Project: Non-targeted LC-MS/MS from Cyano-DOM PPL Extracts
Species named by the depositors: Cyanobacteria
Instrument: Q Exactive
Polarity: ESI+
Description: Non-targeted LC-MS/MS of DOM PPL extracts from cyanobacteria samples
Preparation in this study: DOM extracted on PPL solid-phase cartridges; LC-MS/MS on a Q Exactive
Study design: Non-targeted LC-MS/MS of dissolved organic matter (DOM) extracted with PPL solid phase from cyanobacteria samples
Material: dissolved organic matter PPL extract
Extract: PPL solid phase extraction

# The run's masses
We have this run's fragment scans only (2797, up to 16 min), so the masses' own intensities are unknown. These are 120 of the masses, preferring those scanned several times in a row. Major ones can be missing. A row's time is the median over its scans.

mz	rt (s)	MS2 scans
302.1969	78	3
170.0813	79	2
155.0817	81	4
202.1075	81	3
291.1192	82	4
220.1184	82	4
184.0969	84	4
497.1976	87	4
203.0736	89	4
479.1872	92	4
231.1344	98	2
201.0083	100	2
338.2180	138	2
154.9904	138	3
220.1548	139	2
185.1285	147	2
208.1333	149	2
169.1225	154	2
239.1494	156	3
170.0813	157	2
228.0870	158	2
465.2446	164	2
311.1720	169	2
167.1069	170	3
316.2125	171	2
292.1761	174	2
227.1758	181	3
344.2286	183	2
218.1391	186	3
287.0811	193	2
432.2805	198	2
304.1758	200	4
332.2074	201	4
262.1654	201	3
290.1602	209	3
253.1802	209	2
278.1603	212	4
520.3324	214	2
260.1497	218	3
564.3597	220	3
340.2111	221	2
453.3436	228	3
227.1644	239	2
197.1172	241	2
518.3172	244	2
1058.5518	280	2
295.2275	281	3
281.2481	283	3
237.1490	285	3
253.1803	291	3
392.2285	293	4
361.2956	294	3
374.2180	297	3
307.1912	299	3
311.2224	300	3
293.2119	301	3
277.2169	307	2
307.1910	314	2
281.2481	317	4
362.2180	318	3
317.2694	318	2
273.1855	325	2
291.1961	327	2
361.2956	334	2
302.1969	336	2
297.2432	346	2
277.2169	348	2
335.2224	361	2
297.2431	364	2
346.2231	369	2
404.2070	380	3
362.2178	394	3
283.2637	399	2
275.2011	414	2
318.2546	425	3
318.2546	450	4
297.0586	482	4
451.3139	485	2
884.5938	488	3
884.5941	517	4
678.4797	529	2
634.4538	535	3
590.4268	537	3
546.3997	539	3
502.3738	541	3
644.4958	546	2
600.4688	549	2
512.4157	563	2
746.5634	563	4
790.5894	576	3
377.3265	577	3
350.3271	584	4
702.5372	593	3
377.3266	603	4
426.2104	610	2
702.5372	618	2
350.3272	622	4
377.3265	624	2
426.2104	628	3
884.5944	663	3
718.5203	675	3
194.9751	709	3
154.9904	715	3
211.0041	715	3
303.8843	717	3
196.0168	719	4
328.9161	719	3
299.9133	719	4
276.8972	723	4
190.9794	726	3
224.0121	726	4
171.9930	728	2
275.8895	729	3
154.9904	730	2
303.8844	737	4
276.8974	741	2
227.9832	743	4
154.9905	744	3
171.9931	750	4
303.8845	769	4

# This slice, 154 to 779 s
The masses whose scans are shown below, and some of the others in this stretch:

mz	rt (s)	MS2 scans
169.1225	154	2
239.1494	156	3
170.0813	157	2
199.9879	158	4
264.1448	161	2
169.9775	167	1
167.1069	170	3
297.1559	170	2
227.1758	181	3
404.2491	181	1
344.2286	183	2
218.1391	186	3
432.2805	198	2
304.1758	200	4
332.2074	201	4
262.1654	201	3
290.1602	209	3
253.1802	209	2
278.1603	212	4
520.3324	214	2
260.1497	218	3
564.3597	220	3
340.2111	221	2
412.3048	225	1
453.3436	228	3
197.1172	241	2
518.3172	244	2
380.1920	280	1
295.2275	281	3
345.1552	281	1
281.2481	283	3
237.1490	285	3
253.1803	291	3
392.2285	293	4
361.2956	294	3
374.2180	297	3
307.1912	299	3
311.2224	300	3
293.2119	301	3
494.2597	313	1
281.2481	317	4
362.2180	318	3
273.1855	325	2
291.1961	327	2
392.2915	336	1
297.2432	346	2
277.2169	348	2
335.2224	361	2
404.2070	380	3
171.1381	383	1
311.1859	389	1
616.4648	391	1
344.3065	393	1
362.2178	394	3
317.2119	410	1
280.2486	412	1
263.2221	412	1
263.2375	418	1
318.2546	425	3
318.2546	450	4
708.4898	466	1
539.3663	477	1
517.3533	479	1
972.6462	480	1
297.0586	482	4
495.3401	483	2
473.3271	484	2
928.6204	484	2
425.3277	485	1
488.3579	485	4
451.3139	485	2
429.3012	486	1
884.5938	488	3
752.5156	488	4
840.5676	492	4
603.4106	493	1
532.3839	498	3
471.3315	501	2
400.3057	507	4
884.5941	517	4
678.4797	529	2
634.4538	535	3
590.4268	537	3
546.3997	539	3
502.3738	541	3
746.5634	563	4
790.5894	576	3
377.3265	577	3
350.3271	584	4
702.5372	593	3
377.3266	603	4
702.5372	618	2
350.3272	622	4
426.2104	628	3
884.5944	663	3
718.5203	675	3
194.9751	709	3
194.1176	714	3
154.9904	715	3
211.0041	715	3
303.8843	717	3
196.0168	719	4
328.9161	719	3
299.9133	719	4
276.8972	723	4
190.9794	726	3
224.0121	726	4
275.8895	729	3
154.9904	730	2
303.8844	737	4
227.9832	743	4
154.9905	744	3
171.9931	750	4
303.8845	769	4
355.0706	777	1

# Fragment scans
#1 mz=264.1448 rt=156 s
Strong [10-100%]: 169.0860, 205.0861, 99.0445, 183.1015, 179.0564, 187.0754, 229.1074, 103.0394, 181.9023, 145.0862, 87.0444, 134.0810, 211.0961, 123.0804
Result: Composition C11H22NO6+; not identified further. Estimated probability 0.93.

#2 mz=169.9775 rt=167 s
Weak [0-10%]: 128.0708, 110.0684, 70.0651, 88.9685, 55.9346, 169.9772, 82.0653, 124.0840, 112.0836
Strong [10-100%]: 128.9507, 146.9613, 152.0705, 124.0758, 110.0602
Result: Probably not a sample metabolite as such: iron adduct ion, FeC4H6N2O2+. Estimated probability 0.73.

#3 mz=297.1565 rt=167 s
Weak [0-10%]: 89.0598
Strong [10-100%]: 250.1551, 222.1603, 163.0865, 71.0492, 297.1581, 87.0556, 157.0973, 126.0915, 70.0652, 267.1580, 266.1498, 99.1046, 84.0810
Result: By mass alone: 157.0973 C7H13N2O2+, 126.0915 C7H12NO+, 87.0556 C3H7N2O+, 71.0492 C4H7O+, 70.0652 C4H8N+. Ranked ion formulas (unconfirmed): C13H21N4O4+, score 0.62. If right, neutral C13H20N4O4, [M+H]+. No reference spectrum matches.

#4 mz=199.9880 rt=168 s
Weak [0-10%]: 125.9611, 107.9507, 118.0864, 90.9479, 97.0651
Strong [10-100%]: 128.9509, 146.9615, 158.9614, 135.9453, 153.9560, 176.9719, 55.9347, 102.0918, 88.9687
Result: Reads as inorganic or metal-containing ion. Estimated probability 0.80.

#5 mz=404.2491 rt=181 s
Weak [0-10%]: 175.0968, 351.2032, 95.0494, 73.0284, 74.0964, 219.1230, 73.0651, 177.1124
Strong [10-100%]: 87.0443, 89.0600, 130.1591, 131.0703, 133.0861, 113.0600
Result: Ion formula probably C16H38NO10+. This ion alone may not settle the call. Estimated probability 0.54.

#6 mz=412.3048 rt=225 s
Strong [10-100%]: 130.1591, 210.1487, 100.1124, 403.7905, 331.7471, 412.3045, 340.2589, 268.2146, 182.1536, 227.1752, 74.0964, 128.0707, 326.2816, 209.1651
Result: By mass alone: 130.1591 C8H20N+, 128.0707 C6H10NO2+, 100.1124 C6H14N+, 74.0964 C4H12N+. No confident formula. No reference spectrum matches.

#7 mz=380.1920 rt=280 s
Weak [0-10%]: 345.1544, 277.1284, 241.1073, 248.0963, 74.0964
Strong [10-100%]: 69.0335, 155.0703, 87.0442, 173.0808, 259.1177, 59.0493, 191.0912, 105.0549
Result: Fragment formulas: 259.1177 C12H19O6+, 173.0808 C8H13O4+, 155.0703 C8H11O3+, 87.0442 C4H7O2+, 69.0335 C4H5O+, 59.0493 C3H7O+. [M+NH4]+ of C16H26O9, probably CC(O)CC(=O)OC(C)CC(=O)OC(C)CC(=O)OC(C)CC(=O)O. Estimated probability 0.78. Class: Carboxylic acids and derivatives.
Candidates for C16H26O9 [M+NH4]+, with the chance of each:
- CC(O)CC(=O)OC(C)CC(=O)OC(C)CC(=O)OC(C)CC(=O)O, p=78%
- not listed, p=22%

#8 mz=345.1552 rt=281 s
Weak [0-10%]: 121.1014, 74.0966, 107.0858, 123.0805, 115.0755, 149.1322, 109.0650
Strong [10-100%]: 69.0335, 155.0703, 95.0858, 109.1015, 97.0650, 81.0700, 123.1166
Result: Appears at about the same time as scan 7, and the two masses fit one molecule, C16H26O9, as [M+NH4]+ there and [M+H-H2O]+ here. That would make the ion C16H25O8+.

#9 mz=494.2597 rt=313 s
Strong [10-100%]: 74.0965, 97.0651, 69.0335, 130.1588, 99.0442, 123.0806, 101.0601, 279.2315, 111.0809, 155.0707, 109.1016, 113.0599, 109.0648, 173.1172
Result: By mass alone: 130.1588 C8H20N+, 99.0442 C5H7O2+, 97.0651 C6H9O+, 74.0965 C4H12N+, 69.0335 C4H5O+. Ranked ion formulas (unconfirmed): C22H40NO11+, score 0.78; C26H40NO6S+, score 0.12. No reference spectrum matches.

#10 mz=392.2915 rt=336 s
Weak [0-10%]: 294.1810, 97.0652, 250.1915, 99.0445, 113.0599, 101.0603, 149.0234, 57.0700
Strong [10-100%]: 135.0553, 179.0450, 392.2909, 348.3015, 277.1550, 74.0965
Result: Neutral losses: CO2 to 348.3015. Peaks explained: 348.3015 C21H38N3O+, 277.1550 C15H21N2O3+, 179.0450 C8H7N2O3+, 135.0553 C7H7N2O+. Likely formula C22H37N3O3 ([M+H]+, ion C22H38N3O3+). Estimated probability 0.79.

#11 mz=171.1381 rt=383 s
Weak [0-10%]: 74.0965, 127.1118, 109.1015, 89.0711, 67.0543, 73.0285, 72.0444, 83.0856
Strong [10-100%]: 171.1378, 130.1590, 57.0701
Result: Peaks explained: 127.1118 C8H15O+, 57.0701 C4H9+. Ion formula probably C10H19O2+.

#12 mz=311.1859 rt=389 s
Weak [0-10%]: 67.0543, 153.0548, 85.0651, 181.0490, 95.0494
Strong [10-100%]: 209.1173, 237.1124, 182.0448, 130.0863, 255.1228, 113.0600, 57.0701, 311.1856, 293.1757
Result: Neutral losses: H2O to 293.1757, C4H8 to 255.1228. Likely formula C17H26O5 ([M+H]+, ion C17H27O5+). This scan alone may not settle the call. Estimated probability 0.81.

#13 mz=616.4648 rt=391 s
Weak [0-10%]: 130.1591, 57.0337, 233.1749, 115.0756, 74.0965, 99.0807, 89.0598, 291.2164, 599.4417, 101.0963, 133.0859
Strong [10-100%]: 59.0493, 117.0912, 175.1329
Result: [M+NH4]+ of C30H62O11, probably PPG (10), CC(O)COC(C)COC(C)COC(C)COC(C)COC(C)COC(C)COC(C)COC(C)COC(C)CO. Estimated probability 0.81. Class: Organooxygen compounds.
Candidates for C30H62O11 [M+NH4]+, with the chance of each:
- PPG (10), CC(O)COC(C)COC(C)COC(C)COC(C)COC(C)COC(C)COC(C)COC(C)COC(C)CO, p=81%
- CC(O)COC(C)COC(C)COC(C)COC(C)COCC(C)OCC(C)OCC(C)OCC(C)OCC(C)O, p=6%
- not listed, p=13%

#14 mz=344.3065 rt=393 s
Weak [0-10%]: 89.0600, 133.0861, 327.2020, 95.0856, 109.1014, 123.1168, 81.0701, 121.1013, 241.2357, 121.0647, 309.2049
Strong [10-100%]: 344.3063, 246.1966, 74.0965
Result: By mass alone: 133.0861 C6H13O3+, 109.1014 C8H13+, 95.0856 C7H11+, 89.0600 C4H9O2+, 74.0965 C4H12N+. No confident formula. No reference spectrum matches.

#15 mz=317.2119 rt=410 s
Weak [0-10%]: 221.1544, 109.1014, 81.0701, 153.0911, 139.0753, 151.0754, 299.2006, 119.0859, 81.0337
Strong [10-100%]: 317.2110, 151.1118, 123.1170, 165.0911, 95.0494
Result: Composition C20H29O3+; not identified further. Estimated probability 1.00.

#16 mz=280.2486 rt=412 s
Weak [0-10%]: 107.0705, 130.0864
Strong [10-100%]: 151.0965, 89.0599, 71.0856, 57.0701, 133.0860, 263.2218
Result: Likely formula C14H30O4 ([M+NH4]+, ion C14H34NO4+). Estimated probability 0.98. Class: Organooxygen compounds.
Candidates for C14H30O4 [M+NH4]+, with the chance of each:
- 2-[2-(2-octoxyethoxy)ethoxy]ethanol, CCCCCCCCOCCOCCOCCO, p=43%
- not listed, p=57%

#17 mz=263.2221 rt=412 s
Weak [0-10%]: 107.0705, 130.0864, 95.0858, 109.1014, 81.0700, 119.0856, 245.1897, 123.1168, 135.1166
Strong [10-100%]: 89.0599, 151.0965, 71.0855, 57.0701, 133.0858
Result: Elutes with scan 16, and the two masses fit one molecule, C14H30O4, as [M+NH4]+ there and [M+H]+ here. Assigned product ions: 151.0965 C6H15O4+, 107.0705 C4H11O3+, 71.0855 C5H11+, 57.0701 C4H9+. [M+H]+ of C14H30O4, probably 2-[2-(2-octoxyethoxy)ethoxy]ethanol, CCCCCCCCOCCOCCOCCO. Estimated probability 0.70. Class: Organooxygen compounds.
Candidates for C14H30O4 [M+H]+, with the chance of each:
- 2-[2-(2-octoxyethoxy)ethoxy]ethanol, CCCCCCCCOCCOCCOCCO, p=70%
- 2-[2-[2-(2-ethylhexoxy)ethoxy]ethoxy]ethanol, CCCCC(CC)COCCOCCOCCO, p=4%
- not listed, p=26%

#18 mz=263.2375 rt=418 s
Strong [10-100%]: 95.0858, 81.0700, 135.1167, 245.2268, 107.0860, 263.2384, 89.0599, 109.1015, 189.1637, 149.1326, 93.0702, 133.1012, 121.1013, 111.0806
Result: Assigned product ions: 245.2268 C18H29+, 135.1167 C10H15+, 95.0858 C7H11+, 81.0700 C6H9+. Composition C18H31O+; not identified further. Estimated probability 1.00.

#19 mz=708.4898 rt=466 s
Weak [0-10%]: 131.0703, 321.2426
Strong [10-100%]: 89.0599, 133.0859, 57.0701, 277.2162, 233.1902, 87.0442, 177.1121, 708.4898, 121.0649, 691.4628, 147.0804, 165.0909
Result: Neutral losses: NH3 to 691.4628. Assigned ions: 133.0859 C6H13O3+, 89.0599 C4H9O2+. Tentatively Octoxynol-11, CC(C)(C)CC(C)(C)c1ccc(OCCOCCOCCOCCOCCOCCOCCOCCOCCOCCOCCO)cc1 (C36H66O12, [M+NH4]+). Estimated probability 0.65. Class: Benzene and substituted derivatives.
Candidates for C36H66O12 [M+NH4]+, with the chance of each:
- Octoxynol-11, CC(C)(C)CC(C)(C)c1ccc(OCCOCCOCCOCCOCCOCCOCCOCCOCCOCCOCCO)cc1, p=65%
- CCCCCCCCc1ccc(OCCOCCOCCOCCOCCOCCOCCOCCOCCOCCOCCO)cc1, p=3%
- not listed, p=32%

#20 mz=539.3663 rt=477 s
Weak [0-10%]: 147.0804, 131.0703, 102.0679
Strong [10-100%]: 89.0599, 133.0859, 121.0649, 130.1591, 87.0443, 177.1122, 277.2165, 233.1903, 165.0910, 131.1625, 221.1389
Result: By mass alone: 133.0859 C6H13O3+, 130.1591 C8H20N+, 121.0649 C8H9O+, 89.0599 C4H9O2+, 87.0443 C4H7O2+. No confident formula. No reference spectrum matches.

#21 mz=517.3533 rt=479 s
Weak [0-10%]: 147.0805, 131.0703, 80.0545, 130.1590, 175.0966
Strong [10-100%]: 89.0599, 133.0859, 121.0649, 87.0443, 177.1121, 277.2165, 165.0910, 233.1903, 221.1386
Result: Likely formula C31H48O6 ([M+H]+, ion C31H49O6+). Estimated probability 0.76.

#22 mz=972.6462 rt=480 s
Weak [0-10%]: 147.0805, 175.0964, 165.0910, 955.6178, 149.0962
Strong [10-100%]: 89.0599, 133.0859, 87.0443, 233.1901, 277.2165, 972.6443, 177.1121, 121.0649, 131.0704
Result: Assigned product ions: 277.2165 C18H29O2+, 233.1901 C16H25O+, 177.1121 C8H17O4+, 133.0859 C6H13O3+, 89.0599 C4H9O2+, 87.0443 C4H7O2+. Likely formula C48H90O18 ([M+NH4]+, ion C48H94NO18+). Estimated probability 0.71.
Candidates for C48H90O18 [M+NH4]+, with the chance of each:
- CC(C)(C)CC(C)(C)c1ccc(OCCOCCOCCOCCOCCOCCOCCOCCOCCOCCOCCOCCOCCOCCOCCOCCOCCO)cc1, p=41%
- CCCCCCCCc1ccc(OCCOCCOCCOCCOCCOCCOCCOCCOCCOCCOCCOCCOCCOCCOCCOCCOCCO)cc1, p=9%
- not listed, p=50%

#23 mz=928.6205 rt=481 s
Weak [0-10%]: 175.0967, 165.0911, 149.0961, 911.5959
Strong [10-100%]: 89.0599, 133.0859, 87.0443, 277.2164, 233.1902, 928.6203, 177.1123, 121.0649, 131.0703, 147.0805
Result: Tentatively CC(C)(C)CC(C)(C)c1ccc(OCCOCCOCCOCCOCCOCCOCCOCCOCCOCCOCCOCCOCCOCCOCCOCCO)cc1 or a related isomer (C46H86O17, [M+NH4]+). Estimated probability 0.51.
Candidates for C46H86O17 [M+NH4]+, with the chance of each:
- CC(C)(C)CC(C)(C)c1ccc(OCCOCCOCCOCCOCCOCCOCCOCCOCCOCCOCCOCCOCCOCCOCCOCCO)cc1, p=32%
- CCCCCCCCc1ccc(OCCOCCOCCOCCOCCOCCOCCOCCOCCOCCOCCOCCOCCOCCOCCOCCO)cc1, p=14%
- not listed, p=54%

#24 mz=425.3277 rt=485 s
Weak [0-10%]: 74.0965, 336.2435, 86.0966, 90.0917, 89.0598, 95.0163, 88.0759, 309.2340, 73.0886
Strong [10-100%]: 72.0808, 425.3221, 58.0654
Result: By mass alone: 74.0965 C4H12N+, 72.0808 C4H10N+, 58.0654 C3H8N+. Ranked ion formulas (unconfirmed): C26H41N4O+, score 0.63. If right, neutral C26H40N4O, [M+H]+. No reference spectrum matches.

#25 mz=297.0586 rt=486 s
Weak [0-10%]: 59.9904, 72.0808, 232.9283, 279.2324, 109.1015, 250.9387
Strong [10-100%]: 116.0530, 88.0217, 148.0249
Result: Ion formula probably C9H17N2O5S2+. This scan alone may not settle the call. Estimated probability 0.77.

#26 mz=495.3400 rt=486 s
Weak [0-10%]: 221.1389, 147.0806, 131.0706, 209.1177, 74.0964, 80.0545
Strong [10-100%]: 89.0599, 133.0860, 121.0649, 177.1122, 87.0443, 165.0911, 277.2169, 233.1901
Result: By mass alone: 133.0860 C6H13O3+, 131.0706 C6H11O3+, 121.0649 C8H9O+, 89.0599 C4H9O2+, 87.0443 C4H7O2+. No confident formula. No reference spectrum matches.

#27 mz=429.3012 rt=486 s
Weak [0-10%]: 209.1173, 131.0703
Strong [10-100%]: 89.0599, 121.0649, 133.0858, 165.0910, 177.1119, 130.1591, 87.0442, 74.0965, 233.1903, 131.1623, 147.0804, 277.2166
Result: Ion formula probably C27H41O4+. This spectrum alone may not be enough to confirm it. Estimated probability 0.75.
Candidates for C27H44O6 [M+H-2H2O]+, with the chance of each:
- Ecdysone, CC(C(O)CCC(C)(C)O)C1CCC2(O)C3=CC(=O)C4CC(O)C(O)CC4(C)C3CCC12C, p=47%
- not listed, p=53%

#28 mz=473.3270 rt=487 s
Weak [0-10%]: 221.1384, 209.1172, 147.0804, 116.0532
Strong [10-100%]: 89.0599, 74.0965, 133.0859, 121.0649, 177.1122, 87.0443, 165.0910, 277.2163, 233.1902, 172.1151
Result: Likely formula C29H44O5 ([M+H]+, ion C29H45O5+). Estimated probability 0.76.

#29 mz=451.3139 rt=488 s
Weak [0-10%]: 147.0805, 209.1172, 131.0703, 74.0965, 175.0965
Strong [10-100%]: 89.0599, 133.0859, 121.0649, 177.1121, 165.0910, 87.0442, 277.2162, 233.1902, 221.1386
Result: By mass alone: 133.0859 C6H13O3+, 131.0703 C6H11O3+, 121.0649 C8H9O+, 89.0599 C4H9O2+, 87.0442 C4H7O2+. No confident formula. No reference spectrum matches.

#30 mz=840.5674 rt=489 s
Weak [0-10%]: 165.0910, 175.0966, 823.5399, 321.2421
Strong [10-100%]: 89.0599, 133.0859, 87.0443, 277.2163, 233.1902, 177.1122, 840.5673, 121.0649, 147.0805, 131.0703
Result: Likely formula C42H78O15 ([M+NH4]+, ion C42H82NO15+). Estimated probability 0.74.

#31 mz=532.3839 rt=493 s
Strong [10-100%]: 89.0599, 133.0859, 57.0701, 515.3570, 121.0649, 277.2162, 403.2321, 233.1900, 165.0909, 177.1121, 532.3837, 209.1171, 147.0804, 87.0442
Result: Neutral losses: NH3 to 515.3570. Fragment formulas: 515.3570 C28H51O8+, 121.0649 C8H9O+, 57.0701 C4H9+. [M+NH4]+ of C28H50O8, probably CC(C)(C)CC(C)(C)c1ccc(OCCOCCOCCOCCOCCOCCOCCO)cc1. Estimated probability 0.75. Class: Benzene and substituted derivatives.
Candidates for C28H50O8 [M+NH4]+, with the chance of each:
- CC(C)(C)CC(C)(C)c1ccc(OCCOCCOCCOCCOCCOCCOCCO)cc1, p=75%
- not listed, p=25%

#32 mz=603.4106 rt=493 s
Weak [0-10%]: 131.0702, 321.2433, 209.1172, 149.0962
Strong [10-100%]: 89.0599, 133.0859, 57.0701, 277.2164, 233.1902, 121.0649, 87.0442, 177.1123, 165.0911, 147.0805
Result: Fragments: 277.2164 C18H29O2+, 233.1902 C16H25O+, 133.0859 C6H13O3+, 121.0649 C8H9O+, 89.0599 C4H9O2+, 57.0701 C4H9+. Tentatively Igepal CA, CC(C)(C)CC(C)(C)c1ccc(OCCOCCOCCOCCOCCOCCOCCOCCOCCO)cc1 (C32H58O10, [M+H]+). Estimated probability 0.58. Class: Benzene and substituted derivatives.
Candidates for C32H58O10 [M+H]+, with the chance of each:
- Igepal CA, CC(C)(C)CC(C)(C)c1ccc(OCCOCCOCCOCCOCCOCCOCCOCCOCCO)cc1, p=58%
- not listed, p=42%

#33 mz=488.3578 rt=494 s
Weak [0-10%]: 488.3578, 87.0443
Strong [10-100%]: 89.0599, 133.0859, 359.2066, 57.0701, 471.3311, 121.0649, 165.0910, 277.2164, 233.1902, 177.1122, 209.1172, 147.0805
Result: Neutral losses: NH3 to 471.3311. [M+NH4]+ of C26H46O7, probably CC(C)(C)CC(C)(C)c1ccc(OCCOCCOCCOCCOCCOCCO)cc1. Estimated probability 0.78. Class: Benzene and substituted derivatives.
Candidates for C26H46O7 [M+NH4]+, with the chance of each:
- CC(C)(C)CC(C)(C)c1ccc(OCCOCCOCCOCCOCCOCCO)cc1, p=78%
- not listed, p=22%

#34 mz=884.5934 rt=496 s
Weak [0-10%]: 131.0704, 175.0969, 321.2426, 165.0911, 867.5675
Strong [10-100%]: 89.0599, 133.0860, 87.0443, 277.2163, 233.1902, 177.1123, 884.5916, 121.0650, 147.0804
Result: Likely formula C44H82O16 ([M+NH4]+, ion C44H86NO16+). Estimated probability 0.71.
Candidates for C44H82O16 [M+NH4]+, with the chance of each:
- CC(C)(C)CC(C)(C)c1ccc(OCCOCCOCCOCCOCCOCCOCCOCCOCCOCCOCCOCCOCCOCCOCCO)cc1, p=41%
- not listed, p=59%

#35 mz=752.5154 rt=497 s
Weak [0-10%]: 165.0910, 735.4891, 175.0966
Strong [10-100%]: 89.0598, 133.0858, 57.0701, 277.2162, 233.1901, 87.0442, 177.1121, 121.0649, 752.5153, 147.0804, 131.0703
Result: [M+NH4]+ of C38H70O13, probably CC(C)(C)CC(C)(C)c1ccc(OCCOCCOCCOCCOCCOCCOCCOCCOCCOCCOCCOCCO)cc1. Estimated probability 0.74. Class: Benzene and substituted derivatives.
Candidates for C38H70O13 [M+NH4]+, with the chance of each:
- CC(C)(C)CC(C)(C)c1ccc(OCCOCCOCCOCCOCCOCCOCCOCCOCCOCCOCCOCCO)cc1, p=74%
- CCCCCCCCc1ccc(OCCOCCOCCOCCOCCOCCOCCOCCOCCOCCOCCOCCO)cc1, p=4%
- not listed, p=22%

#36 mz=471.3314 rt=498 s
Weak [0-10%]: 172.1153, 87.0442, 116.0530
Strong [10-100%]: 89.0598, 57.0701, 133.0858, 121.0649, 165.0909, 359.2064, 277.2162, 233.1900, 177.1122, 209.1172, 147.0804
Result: Assigned ions: 359.2064 C18H31O7+, 165.0909 C10H13O2+, 121.0649 C8H9O+, 57.0701 C4H9+. [M+H]+ of C26H46O7, probably CC(C)(C)CC(C)(C)c1ccc(OCCOCCOCCOCCOCCOCCO)cc1. Estimated probability 0.73.
Candidates for C26H46O7 [M+H]+, with the chance of each:
- CC(C)(C)CC(C)(C)c1ccc(OCCOCCOCCOCCOCCOCCO)cc1, p=73%
- not listed, p=27%

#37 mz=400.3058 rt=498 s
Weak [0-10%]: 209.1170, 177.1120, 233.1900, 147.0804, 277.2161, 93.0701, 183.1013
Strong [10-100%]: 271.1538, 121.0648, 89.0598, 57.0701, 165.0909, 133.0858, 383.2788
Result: Neutral losses: NH3 to 383.2788. Fragment formulas: 271.1538 C14H23O5+, 121.0648 C8H9O+, 57.0701 C4H9+. [M+NH4]+ of C22H38O5, probably Triton X-45(n=4), CC(C)(C)CC(C)(C)c1ccc(OCCOCCOCCOCCO)cc1. Estimated probability 0.80. Class: Benzene and substituted derivatives.
Candidates for C22H38O5 [M+NH4]+, with the chance of each:
- Triton X-45(n=4), CC(C)(C)CC(C)(C)c1ccc(OCCOCCOCCOCCO)cc1, p=80%
- not listed, p=20%

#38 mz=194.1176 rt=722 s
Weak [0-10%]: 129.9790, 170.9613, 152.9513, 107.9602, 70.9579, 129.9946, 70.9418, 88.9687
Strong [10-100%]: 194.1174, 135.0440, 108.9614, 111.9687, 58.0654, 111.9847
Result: Neutral losses: C3H9N to 135.0440. Composition C11H16NO2+; not identified further.

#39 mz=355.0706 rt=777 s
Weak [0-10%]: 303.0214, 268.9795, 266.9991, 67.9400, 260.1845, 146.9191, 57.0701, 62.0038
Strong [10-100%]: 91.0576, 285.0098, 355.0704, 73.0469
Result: Reads as siloxane background ion. Estimated probability 0.95.

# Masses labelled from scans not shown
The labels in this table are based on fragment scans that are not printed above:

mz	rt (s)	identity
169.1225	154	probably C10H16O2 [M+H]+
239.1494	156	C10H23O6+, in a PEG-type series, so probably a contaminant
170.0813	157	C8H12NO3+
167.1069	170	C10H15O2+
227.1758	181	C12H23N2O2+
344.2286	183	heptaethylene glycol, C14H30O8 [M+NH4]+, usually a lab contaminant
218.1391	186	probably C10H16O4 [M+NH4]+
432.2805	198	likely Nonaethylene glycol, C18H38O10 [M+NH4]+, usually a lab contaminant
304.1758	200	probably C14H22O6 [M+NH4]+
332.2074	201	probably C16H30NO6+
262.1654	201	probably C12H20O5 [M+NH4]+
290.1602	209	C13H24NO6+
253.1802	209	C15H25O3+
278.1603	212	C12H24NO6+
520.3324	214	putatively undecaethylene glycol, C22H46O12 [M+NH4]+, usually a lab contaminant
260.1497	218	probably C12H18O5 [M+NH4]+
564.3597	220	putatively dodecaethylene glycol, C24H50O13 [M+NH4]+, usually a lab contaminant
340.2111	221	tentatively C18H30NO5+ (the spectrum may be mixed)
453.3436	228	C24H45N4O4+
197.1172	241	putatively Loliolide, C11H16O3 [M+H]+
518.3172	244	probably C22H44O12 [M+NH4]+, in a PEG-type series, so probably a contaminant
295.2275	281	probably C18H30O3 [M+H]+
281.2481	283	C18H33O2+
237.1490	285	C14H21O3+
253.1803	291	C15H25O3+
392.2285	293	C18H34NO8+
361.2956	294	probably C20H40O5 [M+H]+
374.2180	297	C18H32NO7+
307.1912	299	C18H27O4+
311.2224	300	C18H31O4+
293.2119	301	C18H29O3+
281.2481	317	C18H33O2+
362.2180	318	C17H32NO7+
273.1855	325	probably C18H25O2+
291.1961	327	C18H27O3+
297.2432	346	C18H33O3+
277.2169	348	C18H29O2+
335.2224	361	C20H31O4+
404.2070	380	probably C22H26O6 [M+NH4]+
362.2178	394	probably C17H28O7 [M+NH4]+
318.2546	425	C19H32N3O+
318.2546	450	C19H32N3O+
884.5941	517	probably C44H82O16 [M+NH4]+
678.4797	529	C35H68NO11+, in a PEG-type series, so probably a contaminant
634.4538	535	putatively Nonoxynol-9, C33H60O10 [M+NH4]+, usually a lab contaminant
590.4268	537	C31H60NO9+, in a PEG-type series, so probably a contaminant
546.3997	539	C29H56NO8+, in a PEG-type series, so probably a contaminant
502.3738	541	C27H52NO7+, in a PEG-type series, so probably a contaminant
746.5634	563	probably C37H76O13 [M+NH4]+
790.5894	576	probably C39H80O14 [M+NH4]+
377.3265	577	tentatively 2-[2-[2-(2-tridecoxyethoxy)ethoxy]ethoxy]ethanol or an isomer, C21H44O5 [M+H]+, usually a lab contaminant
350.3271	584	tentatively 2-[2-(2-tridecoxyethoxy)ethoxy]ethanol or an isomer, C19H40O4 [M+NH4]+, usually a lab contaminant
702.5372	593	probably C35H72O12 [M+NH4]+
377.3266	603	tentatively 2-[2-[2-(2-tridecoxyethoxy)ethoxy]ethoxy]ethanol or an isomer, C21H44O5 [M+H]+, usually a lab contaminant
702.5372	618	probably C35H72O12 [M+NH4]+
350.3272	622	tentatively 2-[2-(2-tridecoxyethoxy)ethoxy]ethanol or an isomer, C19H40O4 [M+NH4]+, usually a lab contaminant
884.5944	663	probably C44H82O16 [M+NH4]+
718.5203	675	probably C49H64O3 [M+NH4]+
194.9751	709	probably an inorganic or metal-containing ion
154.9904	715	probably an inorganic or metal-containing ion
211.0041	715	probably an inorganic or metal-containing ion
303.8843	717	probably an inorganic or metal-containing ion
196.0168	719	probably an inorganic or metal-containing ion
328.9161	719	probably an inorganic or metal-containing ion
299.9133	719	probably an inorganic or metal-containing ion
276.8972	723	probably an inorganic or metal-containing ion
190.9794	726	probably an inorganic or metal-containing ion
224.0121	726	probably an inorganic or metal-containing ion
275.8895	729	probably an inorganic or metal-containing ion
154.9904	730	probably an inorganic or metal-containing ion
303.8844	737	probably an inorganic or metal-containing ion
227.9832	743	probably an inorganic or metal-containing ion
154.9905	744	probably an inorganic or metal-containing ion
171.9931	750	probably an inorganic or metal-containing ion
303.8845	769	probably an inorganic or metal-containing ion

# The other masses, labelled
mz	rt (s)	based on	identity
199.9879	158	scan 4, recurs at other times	probably an inorganic or metal-containing ion (perhaps background, or a peak's tail)
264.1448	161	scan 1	C11H22NO6+
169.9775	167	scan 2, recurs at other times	probably an iron adduct ion (perhaps background, or a peak's tail)
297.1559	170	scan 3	unlabelled
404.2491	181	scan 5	tentatively C16H38NO10+
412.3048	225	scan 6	unlabelled
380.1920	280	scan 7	likely CC(O)CC(=O)OC(C)CC(=O)OC(C)CC(=O)OC(C)CC(=O)O, C16H26O9 [M+NH4]+
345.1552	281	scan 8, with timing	probably [M+H-H2O]+ of the molecule that gives 380.1920 (C16H26O9)
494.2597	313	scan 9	unlabelled
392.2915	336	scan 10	probably C22H37N3O3 [M+H]+
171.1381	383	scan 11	tentatively C10H19O2+
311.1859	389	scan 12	probably C17H26O5 [M+H]+
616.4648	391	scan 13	likely PPG (10), C30H62O11 [M+NH4]+, usually a lab contaminant
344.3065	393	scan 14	unlabelled
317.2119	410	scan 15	C20H29O3+
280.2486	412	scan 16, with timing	probably [M+NH4]+ of the molecule that gives 263.2221 (likely 2-[2-(2-octoxyethoxy)ethoxy]ethanol), usually a lab contaminant
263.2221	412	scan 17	likely 2-[2-(2-octoxyethoxy)ethoxy]ethanol, C14H30O4 [M+H]+, usually a lab contaminant
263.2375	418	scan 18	C18H31O+
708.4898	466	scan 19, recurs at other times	tentatively Octoxynol-11, C36H66O12 [M+NH4]+, usually a lab contaminant (perhaps background, or a peak's tail)
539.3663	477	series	probably a PEG-type polymer or detergent, in a series 44.026 Da apart in neutral mass
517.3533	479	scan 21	probably C31H48O6 [M+H]+, in a PEG-type series, so probably a contaminant
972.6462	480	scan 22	probably C48H90O18 [M+NH4]+
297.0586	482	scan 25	tentatively C9H17N2O5S2+
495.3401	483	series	probably a PEG-type polymer or detergent, in a series 44.026 Da apart in neutral mass
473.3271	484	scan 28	probably C29H44O5 [M+H]+, in a PEG-type series, so probably a contaminant
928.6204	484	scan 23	tentatively CC(C)(C)CC(C)(C)c1ccc(OCCOCCOCCOCCOCCOCCOCCOCCOCCOCCOCCOCCOCCOCCOCCOCCO)cc1 or an isomer, C46H86O17 [M+NH4]+, usually a lab contaminant
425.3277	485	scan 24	unlabelled
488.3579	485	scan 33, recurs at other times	likely CC(C)(C)CC(C)(C)c1ccc(OCCOCCOCCOCCOCCOCCO)cc1, C26H46O7 [M+NH4]+, usually a lab contaminant (perhaps background, or a peak's tail)
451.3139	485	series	probably a PEG-type polymer or detergent, in a series 44.026 Da apart in neutral mass
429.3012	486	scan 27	tentatively C27H41O4+, in a PEG-type series, so probably a contaminant
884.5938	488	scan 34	probably C44H82O16 [M+NH4]+
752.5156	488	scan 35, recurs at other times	likely CC(C)(C)CC(C)(C)c1ccc(OCCOCCOCCOCCOCCOCCOCCOCCOCCOCCOCCOCCO)cc1, C38H70O13 [M+NH4]+, usually a lab contaminant (perhaps background, or a peak's tail)
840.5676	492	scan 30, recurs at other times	probably C42H78O15 [M+NH4]+ (perhaps background, or a peak's tail)
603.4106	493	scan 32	tentatively Igepal CA, C32H58O10 [M+H]+, usually a lab contaminant
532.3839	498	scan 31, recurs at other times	likely CC(C)(C)CC(C)(C)c1ccc(OCCOCCOCCOCCOCCOCCOCCO)cc1, C28H50O8 [M+NH4]+, usually a lab contaminant (perhaps background, or a peak's tail)
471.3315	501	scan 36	likely CC(C)(C)CC(C)(C)c1ccc(OCCOCCOCCOCCOCCOCCO)cc1, C26H46O7 [M+H]+, usually a lab contaminant
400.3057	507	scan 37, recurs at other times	likely Triton X-45(n=4), C22H38O5 [M+NH4]+, usually a lab contaminant (perhaps background, or a peak's tail)
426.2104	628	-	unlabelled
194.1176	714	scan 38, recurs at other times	probably C11H16NO2+ (perhaps background, or a peak's tail)
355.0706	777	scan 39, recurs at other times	probably a siloxane background ion (perhaps background, or a peak's tail)

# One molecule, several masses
- At 280 s, 2 masses probably come from one molecule, likely CC(O)CC(=O)OC(C)CC(=O)OC(C)CC(=O)OC(C)CC(=O)O (C16H26O9): 380.1920 [M+NH4]+ and 345.1552 [M+H-H2O]+.
- At 412 s, 2 masses probably come from one molecule, likely 2-[2-(2-octoxyethoxy)ethoxy]ethanol (C14H30O4), usually a lab contaminant: 263.2221 [M+H]+ and 280.2486 [M+NH4]+.